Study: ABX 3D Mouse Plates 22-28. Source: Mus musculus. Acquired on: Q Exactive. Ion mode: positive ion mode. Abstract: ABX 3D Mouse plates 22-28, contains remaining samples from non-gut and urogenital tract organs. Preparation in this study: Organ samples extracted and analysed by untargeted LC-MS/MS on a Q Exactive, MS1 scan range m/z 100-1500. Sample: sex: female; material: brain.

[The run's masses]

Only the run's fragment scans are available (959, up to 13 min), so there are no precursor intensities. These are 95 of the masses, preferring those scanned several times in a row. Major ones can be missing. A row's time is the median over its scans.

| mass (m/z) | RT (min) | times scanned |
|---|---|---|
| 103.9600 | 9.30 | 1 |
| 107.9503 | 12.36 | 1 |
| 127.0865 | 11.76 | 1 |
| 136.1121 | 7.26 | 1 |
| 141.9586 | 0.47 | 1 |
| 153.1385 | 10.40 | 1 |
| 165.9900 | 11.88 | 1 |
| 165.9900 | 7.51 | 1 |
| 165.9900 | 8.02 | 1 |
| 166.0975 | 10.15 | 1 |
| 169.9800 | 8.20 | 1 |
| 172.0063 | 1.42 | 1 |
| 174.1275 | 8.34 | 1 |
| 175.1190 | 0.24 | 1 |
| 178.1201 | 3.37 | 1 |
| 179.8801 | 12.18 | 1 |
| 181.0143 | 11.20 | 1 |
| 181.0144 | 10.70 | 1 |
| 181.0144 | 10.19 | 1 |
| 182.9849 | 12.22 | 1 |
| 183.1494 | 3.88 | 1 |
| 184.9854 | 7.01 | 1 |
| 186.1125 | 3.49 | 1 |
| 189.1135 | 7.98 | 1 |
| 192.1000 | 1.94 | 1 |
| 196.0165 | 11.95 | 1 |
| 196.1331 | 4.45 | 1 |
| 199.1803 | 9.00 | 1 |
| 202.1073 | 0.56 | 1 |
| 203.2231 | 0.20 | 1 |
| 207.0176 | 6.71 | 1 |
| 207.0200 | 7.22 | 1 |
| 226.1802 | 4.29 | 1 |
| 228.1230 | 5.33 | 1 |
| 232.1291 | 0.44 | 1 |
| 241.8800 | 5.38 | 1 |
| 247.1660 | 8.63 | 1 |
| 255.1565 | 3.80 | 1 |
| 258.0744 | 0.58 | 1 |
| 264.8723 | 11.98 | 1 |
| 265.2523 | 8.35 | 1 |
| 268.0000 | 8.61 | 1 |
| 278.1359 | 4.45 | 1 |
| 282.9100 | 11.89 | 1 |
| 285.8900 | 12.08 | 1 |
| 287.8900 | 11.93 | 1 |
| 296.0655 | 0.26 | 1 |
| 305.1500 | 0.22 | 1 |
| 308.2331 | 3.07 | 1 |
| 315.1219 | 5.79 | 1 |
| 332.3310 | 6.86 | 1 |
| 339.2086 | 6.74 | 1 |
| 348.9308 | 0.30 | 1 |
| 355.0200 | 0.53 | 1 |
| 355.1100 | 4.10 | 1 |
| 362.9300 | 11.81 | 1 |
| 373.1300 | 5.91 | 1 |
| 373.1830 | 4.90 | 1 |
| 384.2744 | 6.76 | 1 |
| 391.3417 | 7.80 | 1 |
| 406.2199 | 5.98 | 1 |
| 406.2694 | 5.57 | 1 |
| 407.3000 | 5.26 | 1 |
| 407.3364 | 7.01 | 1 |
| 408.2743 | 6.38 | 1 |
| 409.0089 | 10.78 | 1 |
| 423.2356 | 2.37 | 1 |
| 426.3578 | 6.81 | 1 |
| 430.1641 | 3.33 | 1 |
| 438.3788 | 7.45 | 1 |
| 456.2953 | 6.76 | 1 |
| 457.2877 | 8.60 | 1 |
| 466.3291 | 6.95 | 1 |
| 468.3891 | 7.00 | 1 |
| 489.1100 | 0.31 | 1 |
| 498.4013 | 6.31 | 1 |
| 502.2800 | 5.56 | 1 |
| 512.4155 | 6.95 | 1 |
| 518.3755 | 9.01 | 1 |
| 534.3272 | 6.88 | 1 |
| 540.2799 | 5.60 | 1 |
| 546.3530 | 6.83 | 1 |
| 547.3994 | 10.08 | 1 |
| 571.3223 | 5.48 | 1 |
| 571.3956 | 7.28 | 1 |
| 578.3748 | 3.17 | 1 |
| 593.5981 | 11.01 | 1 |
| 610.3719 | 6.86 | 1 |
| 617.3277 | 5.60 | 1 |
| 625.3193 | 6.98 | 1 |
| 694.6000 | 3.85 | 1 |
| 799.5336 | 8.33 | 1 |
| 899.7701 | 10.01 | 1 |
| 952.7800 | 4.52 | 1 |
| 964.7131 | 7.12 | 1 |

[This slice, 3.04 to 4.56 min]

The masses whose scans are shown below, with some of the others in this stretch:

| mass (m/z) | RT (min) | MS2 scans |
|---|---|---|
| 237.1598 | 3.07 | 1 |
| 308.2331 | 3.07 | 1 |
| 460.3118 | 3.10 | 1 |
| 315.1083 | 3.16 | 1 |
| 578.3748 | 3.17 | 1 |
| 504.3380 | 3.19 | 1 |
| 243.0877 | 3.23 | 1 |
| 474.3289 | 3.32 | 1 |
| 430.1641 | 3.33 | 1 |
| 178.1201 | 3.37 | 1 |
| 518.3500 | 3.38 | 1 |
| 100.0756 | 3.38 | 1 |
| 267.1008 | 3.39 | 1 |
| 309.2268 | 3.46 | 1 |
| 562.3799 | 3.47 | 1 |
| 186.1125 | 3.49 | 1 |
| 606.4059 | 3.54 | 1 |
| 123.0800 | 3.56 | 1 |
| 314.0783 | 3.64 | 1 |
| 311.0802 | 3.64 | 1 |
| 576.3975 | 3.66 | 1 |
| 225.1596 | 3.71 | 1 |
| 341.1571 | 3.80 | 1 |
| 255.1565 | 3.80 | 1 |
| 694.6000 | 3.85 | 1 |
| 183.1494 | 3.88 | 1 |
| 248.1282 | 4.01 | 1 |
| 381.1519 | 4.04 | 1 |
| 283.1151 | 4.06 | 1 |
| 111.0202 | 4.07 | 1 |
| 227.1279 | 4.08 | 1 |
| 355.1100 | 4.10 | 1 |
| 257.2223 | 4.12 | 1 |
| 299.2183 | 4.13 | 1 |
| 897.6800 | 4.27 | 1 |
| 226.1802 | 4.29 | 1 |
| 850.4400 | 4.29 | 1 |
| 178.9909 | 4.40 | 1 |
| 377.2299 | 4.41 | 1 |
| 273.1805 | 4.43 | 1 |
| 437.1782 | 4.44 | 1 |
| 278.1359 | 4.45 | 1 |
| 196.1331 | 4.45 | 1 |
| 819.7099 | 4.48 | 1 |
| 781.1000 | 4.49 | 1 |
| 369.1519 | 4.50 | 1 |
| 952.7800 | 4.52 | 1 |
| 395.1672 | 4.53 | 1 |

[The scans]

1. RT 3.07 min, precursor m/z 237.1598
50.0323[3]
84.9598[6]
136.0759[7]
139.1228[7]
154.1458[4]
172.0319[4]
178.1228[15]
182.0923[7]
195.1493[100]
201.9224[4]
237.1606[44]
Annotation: Ion formula probably C13H21N2O2+. (p = 0.83).
Annotated peaks:
237.1606: C13H21N2O2+ precursor
195.1493: C11H19N2O+ loss of C2H2O
178.1228: C11H16NO+ loss of C2H5NO
139.1228: C8H15N2+ loss of C5H6O2
136.0759: C8H10NO+ loss of C5H11NO

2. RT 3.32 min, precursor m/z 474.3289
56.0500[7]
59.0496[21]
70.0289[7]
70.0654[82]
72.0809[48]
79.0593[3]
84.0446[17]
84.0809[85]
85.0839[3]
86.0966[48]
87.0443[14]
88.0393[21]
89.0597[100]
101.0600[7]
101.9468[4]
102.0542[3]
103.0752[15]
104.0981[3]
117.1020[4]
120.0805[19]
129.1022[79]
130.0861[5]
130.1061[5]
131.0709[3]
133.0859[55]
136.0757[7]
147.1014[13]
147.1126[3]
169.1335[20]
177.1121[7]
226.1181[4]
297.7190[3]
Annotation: Ion formula probably C21H48NO10+. This scan alone may not settle the call. (p = 0.72).
Annotated peaks:
177.1121: C8H17O4+
147.1014: C7H15O3+
133.0859: C6H13O3+
103.0752: C5H11O2+
101.0600: C5H9O2+
89.0597: C4H9O2+
87.0443: C4H7O2+
59.0496: C3H7O+

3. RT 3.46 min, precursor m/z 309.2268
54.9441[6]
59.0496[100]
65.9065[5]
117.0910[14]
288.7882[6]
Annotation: Tentatively PPG (5), CC(O)COC(C)COC(C)COC(C)COC(C)CO (C15H32O6, [M+H]+). (p = 0.67). Class: Organooxygen compounds.
Chance of each structure for C15H32O6 [M+H]+:
PPG (5), CC(O)COC(C)COC(C)COC(C)COC(C)CO (67%)
CC(O)COC(C)COCC(C)OCC(C)OCC(C)O (17%)
CC(O)COCC(C)OC(C)COCC(C)OC(C)CO (5%)
other (11%)
Annotated peaks:
117.0910: C6H13O2+ loss of C9H20O4
59.0496: C3H7O+

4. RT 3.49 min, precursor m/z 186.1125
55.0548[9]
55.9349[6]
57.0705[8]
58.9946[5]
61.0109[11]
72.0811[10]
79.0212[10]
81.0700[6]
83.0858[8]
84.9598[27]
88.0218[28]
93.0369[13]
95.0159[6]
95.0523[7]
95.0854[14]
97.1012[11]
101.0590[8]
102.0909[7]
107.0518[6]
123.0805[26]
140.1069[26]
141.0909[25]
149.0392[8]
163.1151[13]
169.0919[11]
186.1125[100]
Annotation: The ion is C9H16NO3+. (p = 0.96).
Annotated peaks:
186.1125: C9H16NO3+ precursor
141.0909: C8H13O2+ loss of CH3NO
140.1069: C8H14NO+ loss of CH2O2
123.0805: C8H11O+ loss of CH5NO2
102.0909: C5H12NO+ loss of C4H4O2
101.0590: C5H9O2+ loss of C4H7NO
97.1012: C7H13+ loss of C2H3NO3
95.0854: C7H11+ loss of C2H5NO3
83.0858: C6H11+ loss of C3H5NO3
81.0700: C6H9+ loss of C3H7NO3
72.0811: C4H10N+ loss of C5H6O3
57.0705: C4H9+ loss of C5H7NO3
55.0548: C4H7+ loss of C5H9NO3

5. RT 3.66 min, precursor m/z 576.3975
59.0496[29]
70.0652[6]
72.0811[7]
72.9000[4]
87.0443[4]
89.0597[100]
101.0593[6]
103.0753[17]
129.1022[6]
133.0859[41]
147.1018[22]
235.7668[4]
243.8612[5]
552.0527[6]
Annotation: Likely formula C26H54O12 ([M+NH4]+, ion C26H58NO12+). (p = 0.96). Class: Organooxygen compounds.
Chance of each structure for C26H54O12 [M+NH4]+:
COCCOCCOCCOCCOCCOCCOCCOCCOCCOCCOCCOC(C)C (21%)
CCCOCCOCCOCCOCCOCCOCCOCCOCCOCCOCCOCCOC (9%)
CCCOCCOCCOCCOCC(COCCOCCOCCOC)OCCOCCOCCOC (4%)
other (66%)
Annotated peaks:
147.1018: C7H15O3+
133.0859: C6H13O3+
103.0753: C5H11O2+
101.0593: C5H9O2+
89.0597: C4H9O2+
87.0443: C4H7O2+
59.0496: C3H7O+

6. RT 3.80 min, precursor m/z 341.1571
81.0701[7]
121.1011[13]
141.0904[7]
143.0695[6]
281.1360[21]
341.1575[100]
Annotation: Likely formula C15H26O7 ([M+Na]+, ion C15H26NaO7+). This scan alone may not settle the call. (p = 0.91).
Annotated peaks:
341.1575: C15H26NaO7+ precursor
281.1360: C13H22NaO5+ loss of C2H4O2
143.0695: C7H11O3+ loss of C8H15NaO4
141.0904: C8H13O2+
121.1011: C9H13+
81.0701: C6H9+

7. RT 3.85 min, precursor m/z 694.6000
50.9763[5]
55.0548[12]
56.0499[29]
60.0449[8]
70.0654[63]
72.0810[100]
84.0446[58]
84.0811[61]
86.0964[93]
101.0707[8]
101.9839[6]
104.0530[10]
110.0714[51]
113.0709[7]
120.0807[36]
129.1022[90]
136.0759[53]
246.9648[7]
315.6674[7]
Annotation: By mass alone: 136.0759 C8H10NO+, 129.1022 C6H13N2O+, 120.0807 C8H10N+, 113.0709 C5H9N2O+, 110.0714 C5H8N3+, 101.0707 C4H9N2O+, 86.0964 C5H12N+, 84.0811 C5H10N+, 84.0446 C4H6NO+, 72.0810 C4H10N+, 70.0654 C4H8N+, 60.0449 C2H6NO+, 56.0499 C3H6N+, 55.0548 C4H7+. Possible markers: 136.0759 (tyrosine immonium), 120.0807 (phenylalanine immonium), 110.0714 (histidine immonium).

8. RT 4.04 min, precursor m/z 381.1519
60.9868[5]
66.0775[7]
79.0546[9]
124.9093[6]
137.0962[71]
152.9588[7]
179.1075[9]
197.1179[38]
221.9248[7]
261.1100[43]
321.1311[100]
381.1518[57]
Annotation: Likely formula C17H26O8 ([M+Na]+, ion C17H26NaO8+). (p = 0.98). Class: Carboxylic acids and derivatives.
Chance of each structure for C17H26O8 [M+Na]+:
CCC(=O)C(OC(C)=O)C1OC(C)C(C)C(OC(C)=O)C1OC(C)=O (7%)
CCC1CC(COC(C)=O)C(OC(C)=O)C(OC(C)=O)C1OC(C)=O (6%)
other (87%)
Annotated peaks:
381.1518: C17H26NaO8+ precursor
321.1311: C15H22NaO6+ loss of C2H4O2
261.1100: C13H18NaO4+ loss of C4H8O4
197.1179: C11H17O3+ loss of C6H9NaO5
179.1075: C11H15O2+
137.0962: C9H13O+
79.0546: C6H7+

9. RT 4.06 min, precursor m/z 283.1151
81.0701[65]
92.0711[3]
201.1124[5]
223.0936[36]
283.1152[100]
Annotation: Likely formula C12H20O6 ([M+Na]+, ion C12H20NaO6+). (p = 1.00). Class: Carboxylic acids and derivatives.
Chance of each structure for C12H20O6 [M+Na]+:
2,2-bis(acetyloxymethyl)butyl acetate, CCC(COC(C)=O)(COC(C)=O)COC(C)=O (12%)
4,6-diacetyloxyhexyl acetate, CC(=O)OCCCC(CCOC(C)=O)OC(C)=O (11%)
4,5-diacetyloxyhexyl acetate, CC(=O)OCCCC(OC(C)=O)C(C)OC(C)=O (3%)
other (74%)
Annotated peaks:
283.1152: C12H20NaO6+ precursor
223.0936: C10H16NaO4+ loss of C2H4O2
201.1124: C10H17O4+ loss of C2H3NaO2
81.0701: C6H9+

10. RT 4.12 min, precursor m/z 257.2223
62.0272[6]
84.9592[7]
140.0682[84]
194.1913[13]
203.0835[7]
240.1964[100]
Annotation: Ion formula probably C14H29N2O2+. (p = 0.78).
Annotated peaks:
240.1964: C14H26NO2+ loss of NH3
194.1913: C13H24N+ loss of CH5NO2

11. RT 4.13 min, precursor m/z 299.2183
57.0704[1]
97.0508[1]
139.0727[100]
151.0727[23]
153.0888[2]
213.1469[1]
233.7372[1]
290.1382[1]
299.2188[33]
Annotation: Likely formula C13H26N6O2 ([M+H]+, ion C13H27N6O2+). (p = 0.98). Class: Triazines.
Chance of each structure for C13H26N6O2 [M+H]+:
2-N,4-N-bis(butoxymethyl)-1,3,5-triazine-2,4,6-triamine, CCCCOCNc1nc(N)nc(NCOCCCC)n1 (42%)
2-N,2-N-bis(butoxymethyl)-1,3,5-triazine-2,4,6-triamine, CCCCOCN(COCCCC)c1nc(N)nc(N)n1 (22%)
other (36%)

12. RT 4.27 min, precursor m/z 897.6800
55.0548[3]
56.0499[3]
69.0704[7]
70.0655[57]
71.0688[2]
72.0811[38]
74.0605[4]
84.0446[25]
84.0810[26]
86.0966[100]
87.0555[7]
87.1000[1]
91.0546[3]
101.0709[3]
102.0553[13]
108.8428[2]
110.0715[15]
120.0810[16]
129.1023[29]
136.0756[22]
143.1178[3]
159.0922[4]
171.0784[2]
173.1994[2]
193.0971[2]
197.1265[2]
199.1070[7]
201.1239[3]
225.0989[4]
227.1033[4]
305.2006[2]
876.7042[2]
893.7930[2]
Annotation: By mass alone: 136.0756 C8H10NO+, 129.1023 C6H13N2O+, 120.0810 C8H10N+, 110.0715 C5H8N3+, 102.0553 C4H8NO2+, 87.0555 C3H7N2O+, 86.0966 C5H12N+, 84.0810 C5H10N+, 84.0446 C4H6NO+, 72.0811 C4H10N+, 70.0655 C4H8N+, 69.0704 C5H9+. Possible markers: 136.0756 (tyrosine immonium), 120.0810 (phenylalanine immonium), 86.0966 (leucine or isoleucine immonium).

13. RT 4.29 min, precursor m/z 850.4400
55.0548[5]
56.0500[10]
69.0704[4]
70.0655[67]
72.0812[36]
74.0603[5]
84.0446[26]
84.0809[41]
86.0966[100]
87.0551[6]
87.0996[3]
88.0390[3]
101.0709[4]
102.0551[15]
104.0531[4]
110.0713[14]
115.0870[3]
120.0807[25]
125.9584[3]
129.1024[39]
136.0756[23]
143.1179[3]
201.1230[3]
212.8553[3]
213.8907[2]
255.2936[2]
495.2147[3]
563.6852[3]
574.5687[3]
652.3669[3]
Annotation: By mass alone: 136.0756 C8H10NO+, 129.1024 C6H13N2O+, 120.0807 C8H10N+, 110.0713 C5H8N3+, 102.0551 C4H8NO2+, 87.0551 C3H7N2O+, 86.0966 C5H12N+, 84.0809 C5H10N+, 84.0446 C4H6NO+, 74.0603 C3H8NO+, 72.0812 C4H10N+, 70.0655 C4H8N+, 56.0500 C3H6N+. Possible markers: 136.0756 (tyrosine immonium), 120.0807 (phenylalanine immonium), 86.0966 (leucine or isoleucine immonium).

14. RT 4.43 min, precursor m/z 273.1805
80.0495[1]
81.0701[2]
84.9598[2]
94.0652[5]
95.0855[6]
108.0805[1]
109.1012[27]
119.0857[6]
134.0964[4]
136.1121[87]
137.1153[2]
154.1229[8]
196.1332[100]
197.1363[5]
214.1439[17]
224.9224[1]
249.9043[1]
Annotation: Likely formula C13H21NO4 ([M+NH4]+, ion C13H25N2O4+). (p = 0.97).
Annotated peaks:
214.1439: C11H20NO3+ loss of C2H5NO
196.1332: C11H18NO2+ loss of C2H7NO2
154.1229: C9H16NO+ loss of C4H9NO3
136.1121: C9H14N+ loss of C4H11NO4
134.0964: C9H12N+
119.0857: C9H11+
109.1012: C8H13+ loss of C5H12N2O4
95.0855: C7H11+ loss of C6H14N2O4
94.0652: C6H8N+ loss of C7H17NO4

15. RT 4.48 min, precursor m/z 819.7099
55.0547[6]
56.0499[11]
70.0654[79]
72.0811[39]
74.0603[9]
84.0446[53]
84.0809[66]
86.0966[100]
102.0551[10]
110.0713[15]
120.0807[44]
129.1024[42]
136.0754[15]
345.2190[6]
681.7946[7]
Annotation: By mass alone: 129.1024 C6H13N2O+, 120.0807 C8H10N+, 110.0713 C5H8N3+, 102.0551 C4H8NO2+, 86.0966 C5H12N+, 84.0809 C5H10N+, 84.0446 C4H6NO+, 74.0603 C3H8NO+, 72.0811 C4H10N+, 70.0654 C4H8N+, 56.0499 C3H6N+, 55.0547 C4H7+. Possible markers: 120.0807 (phenylalanine immonium), 86.0966 (leucine or isoleucine immonium), 84.0809 (lysine or pipecolate immonium).

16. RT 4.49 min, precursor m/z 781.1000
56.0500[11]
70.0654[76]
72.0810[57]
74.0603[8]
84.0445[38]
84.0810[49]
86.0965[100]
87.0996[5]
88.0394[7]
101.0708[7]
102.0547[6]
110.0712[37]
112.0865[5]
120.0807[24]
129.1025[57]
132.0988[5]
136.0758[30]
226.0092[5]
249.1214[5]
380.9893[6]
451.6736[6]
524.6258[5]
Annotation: By mass alone: 136.0758 C8H10NO+, 129.1025 C6H13N2O+, 120.0807 C8H10N+, 112.0865 C5H10N3+, 110.0712 C5H8N3+, 102.0547 C4H8NO2+, 101.0708 C4H9N2O+, 88.0394 C3H6NO2+, 86.0965 C5H12N+, 84.0810 C5H10N+, 84.0445 C4H6NO+, 74.0603 C3H8NO+, 72.0810 C4H10N+, 70.0654 C4H8N+, 56.0500 C3H6N+. Possible markers: 136.0758 (tyrosine immonium), 120.0807 (phenylalanine immonium), 110.0712 (histidine immonium).

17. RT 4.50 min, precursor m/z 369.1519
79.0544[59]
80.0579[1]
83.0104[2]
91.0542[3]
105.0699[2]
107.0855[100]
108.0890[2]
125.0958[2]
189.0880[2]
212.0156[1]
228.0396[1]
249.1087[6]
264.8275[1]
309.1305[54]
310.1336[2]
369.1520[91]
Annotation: Likely formula C16H26O8 ([M+Na]+, ion C16H26NaO8+). (p = 0.97). Class: Carboxylic acids and derivatives.
Chance of each structure for C16H26O8 [M+Na]+:
3,6,8-triacetyloxyoctyl acetate, CC(=O)OCCC(CCC(CCOC(C)=O)OC(C)=O)OC(C)=O (36%)
[6-acetyloxy-2,5-bis(acetyloxymethyl)hexyl] acetate, CC(=O)OCC(CCC(COC(C)=O)COC(C)=O)COC(C)=O (7%)
(3,5,6-triacetyloxy-2-methylheptyl) acetate, CC(=O)OCC(C)C(CC(OC(C)=O)C(C)OC(C)=O)OC(C)=O (6%)
other (51%)
Annotated peaks:
369.1520: C16H26NaO8+ precursor
309.1305: C14H22NaO6+ loss of C2H4O2
249.1087: C12H18NaO4+ loss of C4H8O4
107.0855: C8H11+
79.0544: C6H7+

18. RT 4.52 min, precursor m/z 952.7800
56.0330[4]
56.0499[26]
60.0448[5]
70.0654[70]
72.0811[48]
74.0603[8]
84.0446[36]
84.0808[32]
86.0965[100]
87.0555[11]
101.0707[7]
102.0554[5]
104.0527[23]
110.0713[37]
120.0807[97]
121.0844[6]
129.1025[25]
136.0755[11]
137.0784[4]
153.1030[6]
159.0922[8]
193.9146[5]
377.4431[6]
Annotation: By mass alone: 159.0922 C10H11N2+, 153.1030 C8H13N2O+, 129.1025 C6H13N2O+, 120.0807 C8H10N+, 110.0713 C5H8N3+, 102.0554 C4H8NO2+, 101.0707 C4H9N2O+, 87.0555 C3H7N2O+, 86.0965 C5H12N+, 84.0808 C5H10N+, 84.0446 C4H6NO+, 74.0603 C3H8NO+, 72.0811 C4H10N+, 70.0654 C4H8N+, 56.0499 C3H6N+. Possible markers: 120.0807 (phenylalanine immonium), 110.0713 (histidine immonium), 86.0965 (leucine or isoleucine immonium).

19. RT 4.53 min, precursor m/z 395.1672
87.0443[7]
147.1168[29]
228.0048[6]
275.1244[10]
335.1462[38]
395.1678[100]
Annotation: The ion is C18H28NaO8+. (p = 0.92).
Annotated peaks:
395.1678: C18H28NaO8+ precursor
335.1462: C16H24NaO6+ loss of C2H4O2
275.1244: C14H20NaO4+ loss of C4H8O4
147.1168: C11H15+
87.0443: C4H7O2+

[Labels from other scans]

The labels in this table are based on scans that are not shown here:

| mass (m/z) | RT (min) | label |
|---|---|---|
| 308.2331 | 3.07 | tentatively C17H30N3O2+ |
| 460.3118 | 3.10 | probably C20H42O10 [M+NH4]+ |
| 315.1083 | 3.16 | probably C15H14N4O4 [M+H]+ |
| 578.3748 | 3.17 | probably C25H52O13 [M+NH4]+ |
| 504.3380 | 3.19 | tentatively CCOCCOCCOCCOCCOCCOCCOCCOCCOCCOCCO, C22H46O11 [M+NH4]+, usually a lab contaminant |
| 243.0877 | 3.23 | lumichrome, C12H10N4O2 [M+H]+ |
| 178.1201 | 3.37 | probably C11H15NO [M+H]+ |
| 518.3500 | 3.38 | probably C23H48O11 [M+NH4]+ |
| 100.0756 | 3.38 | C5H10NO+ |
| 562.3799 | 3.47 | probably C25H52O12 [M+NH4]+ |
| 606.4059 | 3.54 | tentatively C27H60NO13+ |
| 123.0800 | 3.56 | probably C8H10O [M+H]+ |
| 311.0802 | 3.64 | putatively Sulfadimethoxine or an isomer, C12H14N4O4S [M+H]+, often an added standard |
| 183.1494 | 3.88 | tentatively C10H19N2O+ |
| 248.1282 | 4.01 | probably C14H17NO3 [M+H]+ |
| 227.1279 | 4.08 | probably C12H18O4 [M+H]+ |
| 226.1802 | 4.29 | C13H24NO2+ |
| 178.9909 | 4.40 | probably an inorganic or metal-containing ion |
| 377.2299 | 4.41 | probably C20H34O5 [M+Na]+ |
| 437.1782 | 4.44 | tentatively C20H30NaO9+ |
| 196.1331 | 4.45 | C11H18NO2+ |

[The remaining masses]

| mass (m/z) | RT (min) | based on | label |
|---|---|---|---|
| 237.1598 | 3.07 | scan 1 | tentatively C13H21N2O2+ |
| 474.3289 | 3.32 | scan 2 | tentatively C21H48NO10+ |
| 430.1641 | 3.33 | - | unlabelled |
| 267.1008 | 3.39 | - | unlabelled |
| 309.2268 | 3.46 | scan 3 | tentatively PPG (5), C15H32O6 [M+H]+, usually a lab contaminant |
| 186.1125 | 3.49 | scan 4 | C9H16NO3+ |
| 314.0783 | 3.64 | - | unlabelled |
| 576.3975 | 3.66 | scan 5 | probably C26H54O12 [M+NH4]+ |
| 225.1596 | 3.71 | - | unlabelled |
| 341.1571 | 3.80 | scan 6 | probably C15H26O7 [M+Na]+ |
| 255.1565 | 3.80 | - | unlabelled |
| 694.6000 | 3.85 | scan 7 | unlabelled |
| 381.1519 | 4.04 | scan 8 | probably C17H26O8 [M+Na]+ |
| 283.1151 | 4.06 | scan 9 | probably C12H20O6 [M+Na]+ |
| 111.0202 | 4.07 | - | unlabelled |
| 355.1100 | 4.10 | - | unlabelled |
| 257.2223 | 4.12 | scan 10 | tentatively C14H29N2O2+ |
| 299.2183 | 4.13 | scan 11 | probably C13H26N6O2 [M+H]+ |
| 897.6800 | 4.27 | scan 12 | unlabelled |
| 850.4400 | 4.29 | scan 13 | unlabelled |
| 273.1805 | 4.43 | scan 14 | probably C13H21NO4 [M+NH4]+ |
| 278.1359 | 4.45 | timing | probably [M+Na]+ of the molecule that gives 273.1805 (C13H21NO4) |
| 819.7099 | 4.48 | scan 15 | unlabelled |
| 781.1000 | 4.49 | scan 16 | unlabelled |
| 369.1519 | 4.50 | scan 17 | probably C16H26O8 [M+Na]+ |
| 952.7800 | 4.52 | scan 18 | unlabelled |
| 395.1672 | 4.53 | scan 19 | C18H28NaO8+ |

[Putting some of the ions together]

- At 4.43 min, 2 masses probably come from one molecule, C13H21NO4: 273.1805 [M+NH4]+ and 278.1359 [M+Na]+.